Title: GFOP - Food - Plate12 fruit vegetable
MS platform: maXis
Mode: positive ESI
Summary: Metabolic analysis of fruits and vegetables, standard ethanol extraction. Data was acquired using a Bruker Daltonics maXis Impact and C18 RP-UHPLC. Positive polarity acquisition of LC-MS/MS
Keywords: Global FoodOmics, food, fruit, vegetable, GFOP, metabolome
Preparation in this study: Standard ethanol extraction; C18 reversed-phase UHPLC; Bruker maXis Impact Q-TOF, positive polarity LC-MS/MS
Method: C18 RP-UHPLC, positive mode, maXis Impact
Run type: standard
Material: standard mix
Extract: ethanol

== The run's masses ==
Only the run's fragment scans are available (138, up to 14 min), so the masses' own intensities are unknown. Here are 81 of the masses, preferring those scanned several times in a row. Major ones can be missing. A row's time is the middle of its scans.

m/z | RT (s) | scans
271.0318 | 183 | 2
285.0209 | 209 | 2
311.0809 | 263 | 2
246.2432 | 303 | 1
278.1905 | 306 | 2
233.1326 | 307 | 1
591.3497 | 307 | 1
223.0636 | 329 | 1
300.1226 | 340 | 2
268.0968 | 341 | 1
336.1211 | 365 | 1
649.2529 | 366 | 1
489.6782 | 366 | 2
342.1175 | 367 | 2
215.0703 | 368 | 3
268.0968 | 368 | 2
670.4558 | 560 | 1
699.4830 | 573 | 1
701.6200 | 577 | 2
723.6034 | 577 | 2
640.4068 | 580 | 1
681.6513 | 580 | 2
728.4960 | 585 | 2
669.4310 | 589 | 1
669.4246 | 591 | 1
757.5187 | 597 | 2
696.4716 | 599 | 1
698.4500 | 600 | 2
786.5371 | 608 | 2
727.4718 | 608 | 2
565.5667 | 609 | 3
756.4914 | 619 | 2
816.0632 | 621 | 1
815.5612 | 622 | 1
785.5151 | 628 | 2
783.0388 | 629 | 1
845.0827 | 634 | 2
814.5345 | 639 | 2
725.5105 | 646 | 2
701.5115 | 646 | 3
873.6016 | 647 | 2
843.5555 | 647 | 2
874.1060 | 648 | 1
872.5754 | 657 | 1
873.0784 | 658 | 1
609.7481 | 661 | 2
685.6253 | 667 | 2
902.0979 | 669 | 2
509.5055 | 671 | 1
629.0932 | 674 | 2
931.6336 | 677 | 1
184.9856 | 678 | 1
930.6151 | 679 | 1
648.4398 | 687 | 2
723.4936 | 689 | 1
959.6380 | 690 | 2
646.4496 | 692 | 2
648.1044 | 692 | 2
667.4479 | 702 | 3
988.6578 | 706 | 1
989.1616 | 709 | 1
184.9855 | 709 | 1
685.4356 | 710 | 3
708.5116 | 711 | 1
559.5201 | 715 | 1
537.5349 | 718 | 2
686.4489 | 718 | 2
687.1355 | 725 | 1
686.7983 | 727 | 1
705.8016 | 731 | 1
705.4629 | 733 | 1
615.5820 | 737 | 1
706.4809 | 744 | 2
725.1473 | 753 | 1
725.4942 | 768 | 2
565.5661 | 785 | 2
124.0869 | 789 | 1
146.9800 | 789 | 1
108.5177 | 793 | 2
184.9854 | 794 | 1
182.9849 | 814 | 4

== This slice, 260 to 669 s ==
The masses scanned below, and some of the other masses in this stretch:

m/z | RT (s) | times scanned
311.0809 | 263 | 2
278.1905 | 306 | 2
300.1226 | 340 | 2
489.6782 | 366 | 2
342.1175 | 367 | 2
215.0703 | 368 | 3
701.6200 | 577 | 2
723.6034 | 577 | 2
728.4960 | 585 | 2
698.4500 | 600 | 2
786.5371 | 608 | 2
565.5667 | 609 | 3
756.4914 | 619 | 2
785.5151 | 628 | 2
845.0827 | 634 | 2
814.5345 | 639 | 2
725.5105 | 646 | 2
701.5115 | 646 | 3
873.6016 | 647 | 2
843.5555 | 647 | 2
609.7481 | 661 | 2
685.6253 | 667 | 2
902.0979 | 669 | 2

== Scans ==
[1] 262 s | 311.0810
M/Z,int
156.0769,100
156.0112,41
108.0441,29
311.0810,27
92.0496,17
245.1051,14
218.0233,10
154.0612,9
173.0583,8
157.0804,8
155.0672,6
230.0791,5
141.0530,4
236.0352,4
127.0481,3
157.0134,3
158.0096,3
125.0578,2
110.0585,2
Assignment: Likely Sulfadimethoxine, COc1cc(NS(=O)(=O)c2ccc(N)cc2)nc(OC)n1 (C12H14N4O4S, [M+H]+).
Assigned peaks:
92.0496 C6H6N+
108.0441 C6H6NO+
154.0612 C6H8N3O2+ loss of C6H7NO2S
156.0112 C6H6NO2S+ loss of C6H9N3O2
156.0769 C6H10N3O2+ loss of C6H5NO2S
218.0233 C6H8N3O4S+ loss of C6H7N
311.0810 C12H15N4O4S+ precursor
Possible structures for C12H14N4O4S [M+H]+ (probability):
Sulfadimethoxine, COc1cc(NS(=O)(=O)c2ccc(N)cc2)nc(OC)n1 79%
sulphamoprine, COc1cc(OC)nc(NS(=O)(=O)c2ccc(N)cc2)n1 9%
Sulfadoxine, COc1ncnc(NS(=O)(=O)c2ccc(N)cc2)c1OC 5%
other 7%

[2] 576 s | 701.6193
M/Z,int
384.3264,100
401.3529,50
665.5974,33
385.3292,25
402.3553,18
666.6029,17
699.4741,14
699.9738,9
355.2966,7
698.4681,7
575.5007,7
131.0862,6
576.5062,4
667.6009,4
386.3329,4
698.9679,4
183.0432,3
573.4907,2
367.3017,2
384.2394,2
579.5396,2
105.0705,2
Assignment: Ion formula probably C44H81N2O4+. Class: Fatty Acyls.
Assigned peaks:
131.0862 C10H11+
355.2966 C20H39N2O3+
384.3264 C26H42NO+
401.3529 C26H45N2O+
575.5007 C37H67O4+ loss of C7H14N2
665.5974 C44H77N2O2+ loss of 2 H2O
666.6029 C44H78N2O2+•
Possible structures for C44H80N2O4 [M+H]+ (probability):
CCCCCCC(O)CCCCCCCCCCC(=O)NCc1cccc(CNC(=O)CCCCCCCCCCC(O)CCCCCC)c1 28%
CCCCCCC(O)CCCCCCCCCCC(=O)NCc1ccc(CNC(=O)CCCCCCCCCCC(O)CCCCCC)cc1 17%
CCCCCCCC(O)CCCCCCCCCC(=O)NCc1cccc(CNC(=O)CCCCCCCCCC(O)CCCCCCC)c1 3%
other 52%

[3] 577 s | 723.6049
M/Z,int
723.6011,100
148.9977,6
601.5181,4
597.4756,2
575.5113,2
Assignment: Ion formula probably C44H80N2NaO4+. Another ion of the same compound would help confirm this.
Assigned peaks:
597.4756 C36H64NNaO4+•
723.6011 C44H80N2NaO4+ precursor

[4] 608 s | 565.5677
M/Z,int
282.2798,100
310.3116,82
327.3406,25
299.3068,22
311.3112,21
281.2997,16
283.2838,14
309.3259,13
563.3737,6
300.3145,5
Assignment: Tentatively N-[2-(hexadecanoylamino)ethyl]octadecanamide, CCCCCCCCCCCCCCCCCC(=O)NCCNC(=O)CCCCCCCCCCCCCCC or a related isomer (C36H72N2O2, [M+H]+). Class: Fatty Acyls.
Assigned peaks:
282.2798 C18H36NO+
299.3068 C18H39N2O+
309.3259 C20H41N2+
310.3116 C20H40NO+
Possible structures for C36H72N2O2 [M+H]+ (probability):
N-[2-(hexadecanoylamino)ethyl]octadecanamide, CCCCCCCCCCCCCCCCCC(=O)NCCNC(=O)CCCCCCCCCCCCCCC 43%
other 57%

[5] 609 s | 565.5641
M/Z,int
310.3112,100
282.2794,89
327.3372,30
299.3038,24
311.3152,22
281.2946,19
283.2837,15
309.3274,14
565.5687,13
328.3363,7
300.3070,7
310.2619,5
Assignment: Tentatively N-[2-(hexadecanoylamino)ethyl]octadecanamide, CCCCCCCCCCCCCCCCCC(=O)NCCNC(=O)CCCCCCCCCCCCCCC or a related isomer (C36H72N2O2, [M+H]+).
Assigned peaks:
281.2946 C18H37N2+
282.2794 C18H36NO+
299.3038 C18H39N2O+
309.3274 C20H41N2+
310.3112 C20H40NO+
327.3372 C20H43N2O+
565.5687 C36H73N2O2+ precursor
Possible structures for C36H72N2O2 [M+H]+ (probability):
N-[2-(hexadecanoylamino)ethyl]octadecanamide, CCCCCCCCCCCCCCCCCC(=O)NCCNC(=O)CCCCCCCCCCCCCCC 43%
other 57%

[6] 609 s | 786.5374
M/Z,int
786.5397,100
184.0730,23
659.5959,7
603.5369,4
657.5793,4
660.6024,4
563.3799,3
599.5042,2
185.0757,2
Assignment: Ion formula probably C44H78NNaO7P+. Another ion of the same compound would help confirm this.
Assigned peaks:
603.5369 C39H71O4+ loss of C5H7NNaO3P
786.5397 C44H78NNaO7P+ precursor

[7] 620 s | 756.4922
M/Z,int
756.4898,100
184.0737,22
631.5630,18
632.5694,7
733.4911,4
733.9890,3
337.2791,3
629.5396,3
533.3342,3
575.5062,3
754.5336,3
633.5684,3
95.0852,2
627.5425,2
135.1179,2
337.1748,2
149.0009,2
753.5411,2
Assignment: Fragments with one fitting formula: 135.1179 C10H15+, 95.0852 C7H11+.

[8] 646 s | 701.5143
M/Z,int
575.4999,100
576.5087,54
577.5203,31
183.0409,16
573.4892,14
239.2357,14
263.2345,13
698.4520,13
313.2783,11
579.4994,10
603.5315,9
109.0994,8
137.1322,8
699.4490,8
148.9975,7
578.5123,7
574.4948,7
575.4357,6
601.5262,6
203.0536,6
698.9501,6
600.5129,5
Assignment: Tentatively CCCCCC=CCC=CCCCCCCCC(=O)OCC(COP(=O)(O)OCC)OC(=O)CCCCCCCCCCCCCCC or a related isomer (C39H73O8P, [M+H]+).
Assigned peaks:
137.1322 C10H17+
183.0409 C5H12O5P+
239.2357 C16H31O+
573.4892 C37H65O4+
575.4999 C37H67O4+ loss of C2H7O4P
576.5087 C37H68O4+•
577.5203 C37H69O4+ loss of C2H5O4P
579.4994 C36H67O5+ loss of C3H7O3P
603.5315 C39H71O4+ loss of H3PO4

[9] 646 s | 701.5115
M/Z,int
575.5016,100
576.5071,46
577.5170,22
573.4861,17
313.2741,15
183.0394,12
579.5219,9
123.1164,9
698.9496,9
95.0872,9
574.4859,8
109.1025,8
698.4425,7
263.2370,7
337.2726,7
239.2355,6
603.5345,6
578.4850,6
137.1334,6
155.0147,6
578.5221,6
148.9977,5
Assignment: Tentatively CCCCCC=CCC=CCCCCCCCC(=O)OCC(COP(=O)(O)OCC)OC(=O)CCCCCCCCCCCCCCC or a related isomer (C39H73O8P, [M+H]+).
Assigned peaks:
123.1164 C9H15+
137.1334 C10H17+
239.2355 C16H31O+
263.2370 C18H31O+
313.2741 C19H37O3+
337.2726 C21H37O3+
573.4861 C37H65O4+
575.5016 C37H67O4+ loss of C2H7O4P
577.5170 C37H69O4+ loss of C2H5O4P
603.5345 C39H71O4+ loss of H3PO4

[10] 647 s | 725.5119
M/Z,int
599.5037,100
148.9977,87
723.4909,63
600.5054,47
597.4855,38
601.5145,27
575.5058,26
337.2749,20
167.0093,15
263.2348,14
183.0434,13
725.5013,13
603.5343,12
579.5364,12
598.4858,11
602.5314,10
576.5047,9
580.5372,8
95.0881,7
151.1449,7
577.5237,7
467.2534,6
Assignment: Ion C41H74O8P+, likely [M+H]+ of C41H73O8P; structure open.
Assigned peaks:
167.0093 C4H8O5P+
183.0434 C12H7O2+
337.2749 C21H37O3+
467.2534 C25H40O6P+
575.5058 C37H67O4+ loss of C4H7O4P
579.5364 C37H71O4+ loss of C4H3O4P
599.5037 C39H67O4+ loss of C2H7O4P
603.5343 C39H71O4+ loss of C2H3O4P

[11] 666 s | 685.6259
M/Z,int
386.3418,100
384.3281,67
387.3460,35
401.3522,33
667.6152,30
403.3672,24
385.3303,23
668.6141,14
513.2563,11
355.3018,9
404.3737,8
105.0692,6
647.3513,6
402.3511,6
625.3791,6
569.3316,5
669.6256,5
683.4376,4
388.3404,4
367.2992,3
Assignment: Ion formula probably C44H81N2O3+.
Assigned peaks:
105.0692 C8H9+
355.3018 C25H39O+
384.3281 C26H42NO+
386.3418 C26H44NO+
401.3522 C26H45N2O+
403.3672 C26H47N2O+
667.6152 C44H79N2O2+ loss of H2O
Possible structures for C44H80N2O3 [M+H]+ (probability):
CCCCCCCCCCCCCCCCCC(=O)NCc1cccc(CNC(=O)CCCCCCCCCCC(O)CCCCCC)c1 26%
other 74%

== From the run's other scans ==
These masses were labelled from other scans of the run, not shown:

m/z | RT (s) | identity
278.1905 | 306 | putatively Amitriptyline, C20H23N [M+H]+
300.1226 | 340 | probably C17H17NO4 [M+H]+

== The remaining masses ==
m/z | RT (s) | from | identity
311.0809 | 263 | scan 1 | likely Sulfadimethoxine, C12H14N4O4S [M+H]+, often an added standard
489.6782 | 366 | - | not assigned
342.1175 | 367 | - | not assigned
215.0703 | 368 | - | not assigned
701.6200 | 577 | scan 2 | tentatively C44H81N2O4+
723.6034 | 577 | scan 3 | tentatively C44H80N2NaO4+
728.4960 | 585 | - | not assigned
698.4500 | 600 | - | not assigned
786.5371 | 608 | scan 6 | tentatively C44H78NNaO7P+
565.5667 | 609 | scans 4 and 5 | tentatively N-[2-(hexadecanoylamino)ethyl]octadecanamide or an isomer, C36H72N2O2 [M+H]+, usually a lab contaminant
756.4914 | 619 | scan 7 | not assigned
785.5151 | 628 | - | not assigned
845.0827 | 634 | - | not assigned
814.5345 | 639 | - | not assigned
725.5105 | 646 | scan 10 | probably C41H73O8P [M+H]+
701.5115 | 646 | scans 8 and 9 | tentatively CCCCCC=CCC=CCCCCCCCC(=O)OCC(COP(=O)(O)OCC)OC(=O)CCCCCCCCCCCCCCC or an isomer, C39H73O8P [M+H]+
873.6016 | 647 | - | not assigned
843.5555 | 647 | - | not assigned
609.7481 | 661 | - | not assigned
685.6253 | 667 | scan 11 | tentatively C44H81N2O3+
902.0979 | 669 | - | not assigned